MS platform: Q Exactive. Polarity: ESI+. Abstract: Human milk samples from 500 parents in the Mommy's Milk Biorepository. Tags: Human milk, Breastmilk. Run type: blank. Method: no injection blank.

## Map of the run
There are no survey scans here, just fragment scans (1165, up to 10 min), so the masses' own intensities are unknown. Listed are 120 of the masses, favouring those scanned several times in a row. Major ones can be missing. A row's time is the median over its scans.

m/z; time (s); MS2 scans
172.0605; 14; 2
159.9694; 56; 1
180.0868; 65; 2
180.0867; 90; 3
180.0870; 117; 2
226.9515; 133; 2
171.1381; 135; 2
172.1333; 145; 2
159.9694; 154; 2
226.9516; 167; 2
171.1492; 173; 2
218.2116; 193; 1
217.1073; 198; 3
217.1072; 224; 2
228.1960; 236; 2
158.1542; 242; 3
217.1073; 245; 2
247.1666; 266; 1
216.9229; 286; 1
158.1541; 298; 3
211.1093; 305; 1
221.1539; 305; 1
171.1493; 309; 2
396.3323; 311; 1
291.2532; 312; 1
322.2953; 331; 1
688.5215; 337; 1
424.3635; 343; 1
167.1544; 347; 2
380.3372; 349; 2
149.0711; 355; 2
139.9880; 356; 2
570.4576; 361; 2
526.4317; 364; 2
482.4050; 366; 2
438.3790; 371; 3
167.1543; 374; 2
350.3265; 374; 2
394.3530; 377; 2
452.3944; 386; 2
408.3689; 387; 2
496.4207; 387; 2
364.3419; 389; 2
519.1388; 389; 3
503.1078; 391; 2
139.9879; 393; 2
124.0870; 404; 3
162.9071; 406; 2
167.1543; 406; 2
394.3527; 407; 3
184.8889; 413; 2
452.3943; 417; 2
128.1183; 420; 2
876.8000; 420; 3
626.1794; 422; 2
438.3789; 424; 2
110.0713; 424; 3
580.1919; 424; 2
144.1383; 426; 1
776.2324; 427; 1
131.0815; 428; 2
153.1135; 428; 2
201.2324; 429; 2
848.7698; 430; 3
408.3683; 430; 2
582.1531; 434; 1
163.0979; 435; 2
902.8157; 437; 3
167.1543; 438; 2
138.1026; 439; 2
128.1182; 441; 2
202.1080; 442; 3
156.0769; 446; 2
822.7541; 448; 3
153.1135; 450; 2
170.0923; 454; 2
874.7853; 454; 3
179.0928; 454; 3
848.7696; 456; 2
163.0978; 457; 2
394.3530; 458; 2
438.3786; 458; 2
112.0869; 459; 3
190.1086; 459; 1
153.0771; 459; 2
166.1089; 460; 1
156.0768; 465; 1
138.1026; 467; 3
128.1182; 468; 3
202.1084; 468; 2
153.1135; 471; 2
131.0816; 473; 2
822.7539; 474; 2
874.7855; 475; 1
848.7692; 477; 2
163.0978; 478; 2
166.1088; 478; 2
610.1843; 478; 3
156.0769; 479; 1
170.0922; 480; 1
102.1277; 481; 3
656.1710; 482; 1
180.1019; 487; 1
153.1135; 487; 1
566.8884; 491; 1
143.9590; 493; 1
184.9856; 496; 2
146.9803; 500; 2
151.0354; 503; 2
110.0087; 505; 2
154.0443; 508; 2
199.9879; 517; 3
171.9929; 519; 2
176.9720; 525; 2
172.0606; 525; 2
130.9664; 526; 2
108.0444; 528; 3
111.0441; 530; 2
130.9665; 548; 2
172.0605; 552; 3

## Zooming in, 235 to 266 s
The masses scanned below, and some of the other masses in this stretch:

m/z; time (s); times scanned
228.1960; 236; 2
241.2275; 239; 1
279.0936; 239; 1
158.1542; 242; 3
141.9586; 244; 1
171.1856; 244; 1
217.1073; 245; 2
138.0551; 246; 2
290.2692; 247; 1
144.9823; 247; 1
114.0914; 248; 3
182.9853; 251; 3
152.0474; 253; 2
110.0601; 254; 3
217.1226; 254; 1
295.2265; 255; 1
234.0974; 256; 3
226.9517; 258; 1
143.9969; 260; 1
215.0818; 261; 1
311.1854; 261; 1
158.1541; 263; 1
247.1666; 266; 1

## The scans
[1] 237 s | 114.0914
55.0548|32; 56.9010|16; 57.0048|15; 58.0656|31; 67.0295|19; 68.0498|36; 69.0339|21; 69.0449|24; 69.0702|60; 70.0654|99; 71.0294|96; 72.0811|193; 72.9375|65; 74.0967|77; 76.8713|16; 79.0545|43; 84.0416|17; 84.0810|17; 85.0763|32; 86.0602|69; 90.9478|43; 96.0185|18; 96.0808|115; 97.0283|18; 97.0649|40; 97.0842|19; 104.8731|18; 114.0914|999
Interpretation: Composition C6H12NO+; not identified further. (p = 1.00).
Peaks:
- 114.0914 C6H12NO+ (precursor)
- 97.0649 C6H9O+ loss of NH3
- 96.0808 C6H10N+ loss of H2O
- 86.0602 C4H8NO+ loss of C2H4
- 84.0810 C5H10N+ loss of CH2O
- 79.0545 C6H7+ loss of H2O + NH3
- 72.0811 C4H10N+ loss of C2H2O
- 70.0654 C4H8N+ loss of C2H4O
- 69.0702 C5H9+ loss of CH3NO
- 69.0339 C4H5O+ loss of C2H7N
- 68.0498 C4H6N+ loss of C2H6O
- 58.0656 C3H8N+ loss of C3H4O
- 55.0548 C4H7+ loss of C2H5NO

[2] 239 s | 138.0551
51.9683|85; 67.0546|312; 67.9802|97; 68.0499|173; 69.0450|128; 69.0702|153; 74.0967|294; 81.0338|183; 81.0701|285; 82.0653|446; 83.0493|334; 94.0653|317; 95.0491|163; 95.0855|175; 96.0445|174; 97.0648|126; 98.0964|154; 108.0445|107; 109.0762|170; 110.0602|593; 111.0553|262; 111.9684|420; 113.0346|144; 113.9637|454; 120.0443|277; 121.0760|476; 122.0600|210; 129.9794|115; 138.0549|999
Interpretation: Composition C7H8NO2+; not identified further.

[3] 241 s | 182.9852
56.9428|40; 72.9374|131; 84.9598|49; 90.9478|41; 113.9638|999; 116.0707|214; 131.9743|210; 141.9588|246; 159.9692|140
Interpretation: Likely inorganic or metal-containing ion. (p = 0.80)

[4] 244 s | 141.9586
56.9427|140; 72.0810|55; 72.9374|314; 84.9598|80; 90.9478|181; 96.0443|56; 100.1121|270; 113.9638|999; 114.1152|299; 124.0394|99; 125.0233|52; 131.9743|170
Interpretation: Likely inorganic or metal-containing ion. (p = 0.80)

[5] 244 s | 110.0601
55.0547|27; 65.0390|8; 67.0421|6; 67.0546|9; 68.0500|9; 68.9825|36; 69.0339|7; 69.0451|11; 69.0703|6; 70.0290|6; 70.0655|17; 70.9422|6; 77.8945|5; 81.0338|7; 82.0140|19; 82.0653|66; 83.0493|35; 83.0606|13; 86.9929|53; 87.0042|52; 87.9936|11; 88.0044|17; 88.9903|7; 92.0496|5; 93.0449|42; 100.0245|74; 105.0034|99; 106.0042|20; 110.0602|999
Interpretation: Tentative composition C6H8NO+. This scan alone may not settle the call.

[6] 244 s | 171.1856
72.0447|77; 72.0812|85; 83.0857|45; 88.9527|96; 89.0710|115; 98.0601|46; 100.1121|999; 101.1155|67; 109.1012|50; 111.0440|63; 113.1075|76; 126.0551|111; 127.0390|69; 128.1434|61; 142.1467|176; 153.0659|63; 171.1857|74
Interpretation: Ion C10H23N2+, likely [M+H]+ of C10H22N2; structure open. (p = 0.88).
Peaks:
- 171.1857 C10H23N2+ (precursor)
- 128.1434 C8H18N+ loss of C2H5N
- 113.1075 C6H13N2+ loss of C4H10
- 100.1121 C6H14N+ loss of C4H9N
- 83.0857 C6H11+ loss of C4H12N2
- 72.0812 C4H10N+ loss of C6H13N

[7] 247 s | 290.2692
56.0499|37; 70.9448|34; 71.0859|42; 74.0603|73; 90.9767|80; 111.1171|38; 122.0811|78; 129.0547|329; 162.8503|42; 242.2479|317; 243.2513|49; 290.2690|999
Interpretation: Composition C16H36NO3+; not identified further. (p = 0.98).
Peaks:
- 290.2690 C16H36NO3+ (precursor)
- 242.2479 C15H32NO+ loss of CH4O2
- 122.0811 C4H12NO3+
- 111.1171 C8H15+
- 74.0603 C3H8NO+
- 71.0859 C5H11+
- 56.0499 C3H6N+

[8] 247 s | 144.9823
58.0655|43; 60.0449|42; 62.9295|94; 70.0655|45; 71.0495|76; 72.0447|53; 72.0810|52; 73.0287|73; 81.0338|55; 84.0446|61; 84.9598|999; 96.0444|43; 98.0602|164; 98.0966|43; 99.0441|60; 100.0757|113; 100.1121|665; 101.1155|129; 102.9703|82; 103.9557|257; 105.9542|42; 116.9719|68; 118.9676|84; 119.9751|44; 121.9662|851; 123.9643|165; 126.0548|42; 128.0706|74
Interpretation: Likely inorganic or metal-containing ion. (p = 0.80)

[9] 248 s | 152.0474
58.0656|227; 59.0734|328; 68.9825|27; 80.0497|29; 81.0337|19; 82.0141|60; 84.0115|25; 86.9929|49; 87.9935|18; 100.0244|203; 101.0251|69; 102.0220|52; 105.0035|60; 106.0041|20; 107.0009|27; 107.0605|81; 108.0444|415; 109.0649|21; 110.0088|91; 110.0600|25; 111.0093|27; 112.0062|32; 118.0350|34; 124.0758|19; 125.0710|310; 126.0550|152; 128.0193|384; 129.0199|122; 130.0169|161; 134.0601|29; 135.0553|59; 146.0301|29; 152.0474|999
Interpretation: Composition C6H11KNO+; not identified further. Another ion of the same compound would help confirm this. Much of the strong signal is not assigned to this ion.

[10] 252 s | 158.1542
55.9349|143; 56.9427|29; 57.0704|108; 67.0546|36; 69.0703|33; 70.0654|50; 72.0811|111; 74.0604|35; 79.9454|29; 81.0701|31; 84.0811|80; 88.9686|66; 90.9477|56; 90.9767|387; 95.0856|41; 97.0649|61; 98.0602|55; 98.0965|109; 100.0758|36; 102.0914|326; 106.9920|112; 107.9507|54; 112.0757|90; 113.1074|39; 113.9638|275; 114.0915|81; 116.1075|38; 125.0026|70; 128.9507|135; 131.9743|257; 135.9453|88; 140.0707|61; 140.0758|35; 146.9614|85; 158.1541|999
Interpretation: Ion C9H20NO+, likely [M+H]+ of C9H19NO; structure open.

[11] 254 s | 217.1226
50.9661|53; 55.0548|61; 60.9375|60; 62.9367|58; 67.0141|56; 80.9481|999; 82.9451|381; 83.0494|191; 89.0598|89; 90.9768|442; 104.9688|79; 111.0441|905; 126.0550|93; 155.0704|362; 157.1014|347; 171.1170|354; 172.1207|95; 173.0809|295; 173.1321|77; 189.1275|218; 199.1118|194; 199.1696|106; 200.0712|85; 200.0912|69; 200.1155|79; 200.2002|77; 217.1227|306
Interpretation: Composition C14H17O2+; not identified further. This scan alone may not settle the call.

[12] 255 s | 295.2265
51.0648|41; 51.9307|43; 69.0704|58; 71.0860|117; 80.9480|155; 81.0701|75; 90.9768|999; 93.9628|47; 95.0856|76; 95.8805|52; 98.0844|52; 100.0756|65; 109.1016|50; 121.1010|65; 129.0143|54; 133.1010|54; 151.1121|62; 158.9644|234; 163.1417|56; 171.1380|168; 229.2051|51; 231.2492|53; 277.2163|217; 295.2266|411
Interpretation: Ion C18H31O3+, likely [M+H]+ of C18H30O3; structure open. Much of the strong signal is not assigned to this ion.

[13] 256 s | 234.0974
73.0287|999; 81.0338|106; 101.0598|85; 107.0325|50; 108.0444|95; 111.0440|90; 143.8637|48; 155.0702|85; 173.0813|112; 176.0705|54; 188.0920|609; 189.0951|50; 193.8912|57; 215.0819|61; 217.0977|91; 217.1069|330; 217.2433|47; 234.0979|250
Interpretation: Composition C9H16NO6+; not identified further. (p = 0.97).
Ranked candidates for C9H15NO6 [M+H]+:
- 2-[bis(2-formyloxyethyl)amino]ethyl formate, O=COCCN(CCOC=O)CCOC=O 17%
- 2-[(1-carboxy-2-methylpropyl)amino]butanedioic acid, CC(C)C(NC(CC(=O)O)C(=O)O)C(=O)O 4%
- 2-[[(1S)-1-carboxyethyl]amino]hexanedioic acid, CC(NC(CCCC(=O)O)C(=O)O)C(=O)O 3%
- none of these 76%
Peaks:
- 234.0979 C9H16NO6+ (precursor)
- 188.0920 C8H14NO4+ loss of CH2O2
- 173.0813 C8H13O4+ loss of CH3NO2
- 155.0702 C8H11O3+ loss of CH5NO3
- 111.0440 C6H7O2+
- 108.0444 C6H6NO+
- 101.0598 C5H9O2+
- 81.0338 C5H5O+
- 73.0287 C3H5O2+

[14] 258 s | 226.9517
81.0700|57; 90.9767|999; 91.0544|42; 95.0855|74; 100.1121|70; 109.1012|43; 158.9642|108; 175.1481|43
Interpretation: Likely salt cluster ion. (p = 0.97)

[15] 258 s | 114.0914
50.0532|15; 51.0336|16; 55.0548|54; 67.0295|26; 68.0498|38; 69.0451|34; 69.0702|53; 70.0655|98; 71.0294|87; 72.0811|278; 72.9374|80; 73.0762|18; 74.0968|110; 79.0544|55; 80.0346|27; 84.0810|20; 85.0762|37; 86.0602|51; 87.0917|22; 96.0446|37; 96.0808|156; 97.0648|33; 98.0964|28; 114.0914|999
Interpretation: Ion C6H12NO+, likely [M+H]+ of C6H11NO; structure open. (p = 0.86).
Ranked candidates for C6H11NO [M+H]+:
- 3-iminohexan-2-one, CCCC(=N)C(C)=O 8%
- 2-Acetylpyrrolidine, CC(=O)C1CCCN1 5%
- 5-iminohexan-2-one, CC(=N)CCC(C)=O 3%
- none of these 84%
Peaks:
- 114.0914 C6H12NO+ (precursor)
- 97.0648 C6H9O+ loss of NH3
- 96.0808 C6H10N+ loss of H2O
- 86.0602 C4H8NO+ loss of C2H4
- 84.0810 C5H10N+ loss of CH2O
- 79.0544 C6H7+ loss of H2O + NH3
- 72.0811 C4H10N+ loss of C2H2O
- 70.0655 C4H8N+ loss of C2H4O
- 69.0702 C5H9+ loss of CH3NO
- 68.0498 C4H6N+ loss of C2H6O
- 55.0548 C4H7+ loss of C2H5NO

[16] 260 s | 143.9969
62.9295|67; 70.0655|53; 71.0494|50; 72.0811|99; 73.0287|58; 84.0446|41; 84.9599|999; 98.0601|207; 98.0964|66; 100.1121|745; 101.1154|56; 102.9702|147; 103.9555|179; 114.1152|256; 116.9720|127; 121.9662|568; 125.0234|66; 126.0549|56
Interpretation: Likely inorganic or metal-containing ion. This scan alone may not settle the call. (p = 0.78)

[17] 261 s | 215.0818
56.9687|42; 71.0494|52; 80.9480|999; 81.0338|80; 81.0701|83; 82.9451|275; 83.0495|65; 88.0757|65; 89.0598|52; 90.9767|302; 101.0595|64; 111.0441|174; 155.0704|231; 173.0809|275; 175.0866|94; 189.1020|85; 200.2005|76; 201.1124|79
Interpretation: Composition C12H11N2O2+; not identified further. Another ion of the same compound would help confirm this. Much of the strong signal is not assigned to this ion.

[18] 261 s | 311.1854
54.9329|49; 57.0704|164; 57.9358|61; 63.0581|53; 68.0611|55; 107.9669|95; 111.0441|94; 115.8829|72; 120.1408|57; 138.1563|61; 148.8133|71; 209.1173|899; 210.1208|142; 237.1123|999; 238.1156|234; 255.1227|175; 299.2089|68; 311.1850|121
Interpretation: Ion C17H27O5+, likely [M+H]+ of C17H26O5; structure open. This scan alone may not settle the call. (p = 0.82).
Peaks:
- 311.1850 C17H27O5+ (precursor)
- 255.1227 C13H19O5+ loss of C4H8
- 237.1123 C13H17O4+ loss of C4H10O
- 209.1173 C12H17O3+
- 111.0441 C6H7O2+
- 57.0704 C4H9+

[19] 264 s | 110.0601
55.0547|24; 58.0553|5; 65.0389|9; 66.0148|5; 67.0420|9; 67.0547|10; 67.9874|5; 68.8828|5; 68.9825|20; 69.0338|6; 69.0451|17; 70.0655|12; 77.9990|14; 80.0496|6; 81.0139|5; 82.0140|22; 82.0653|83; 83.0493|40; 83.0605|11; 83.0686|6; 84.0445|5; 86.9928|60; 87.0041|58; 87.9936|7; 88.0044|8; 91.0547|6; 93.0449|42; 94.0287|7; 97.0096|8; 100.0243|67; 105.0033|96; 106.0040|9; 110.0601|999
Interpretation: Tentative composition C6H8NO+. This scan alone may not settle the call.

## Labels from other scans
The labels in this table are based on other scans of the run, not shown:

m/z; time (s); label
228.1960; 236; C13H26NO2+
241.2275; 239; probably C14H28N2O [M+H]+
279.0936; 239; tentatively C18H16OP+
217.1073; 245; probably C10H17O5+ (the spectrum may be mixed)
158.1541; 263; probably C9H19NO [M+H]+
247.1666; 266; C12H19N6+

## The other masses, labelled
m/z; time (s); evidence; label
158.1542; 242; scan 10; probably C9H19NO [M+H]+
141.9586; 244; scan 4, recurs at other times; probably an inorganic or metal-containing ion (perhaps background, or a peak's tail)
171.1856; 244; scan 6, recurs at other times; probably C10H22N2 [M+H]+ (perhaps background, or a peak's tail)
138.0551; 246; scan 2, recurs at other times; probably C7H8NO2+ (perhaps background, or a peak's tail)
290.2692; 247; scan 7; C16H36NO3+
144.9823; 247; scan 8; probably an inorganic or metal-containing ion
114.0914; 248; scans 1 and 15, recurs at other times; probably C6H11NO [M+H]+ (perhaps background, or a peak's tail)
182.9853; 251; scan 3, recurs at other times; probably an inorganic or metal-containing ion (perhaps background, or a peak's tail)
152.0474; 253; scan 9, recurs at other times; probably C6H11KNO+ (the spectrum may be mixed) (perhaps background, or a peak's tail)
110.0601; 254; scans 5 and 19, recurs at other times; tentatively C6H8NO+ (perhaps background, or a peak's tail)
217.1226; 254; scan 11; probably C14H17O2+
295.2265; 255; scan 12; probably C18H30O3 [M+H]+ (the spectrum may be mixed)
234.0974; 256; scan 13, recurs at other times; C9H16NO6+ (perhaps background, or a peak's tail)
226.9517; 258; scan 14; probably a salt cluster ion
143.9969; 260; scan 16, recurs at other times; probably an inorganic or metal-containing ion (perhaps background, or a peak's tail)
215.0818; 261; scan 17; probably C12H11N2O2+ (the spectrum may be mixed)
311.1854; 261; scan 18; probably C17H26O5 [M+H]+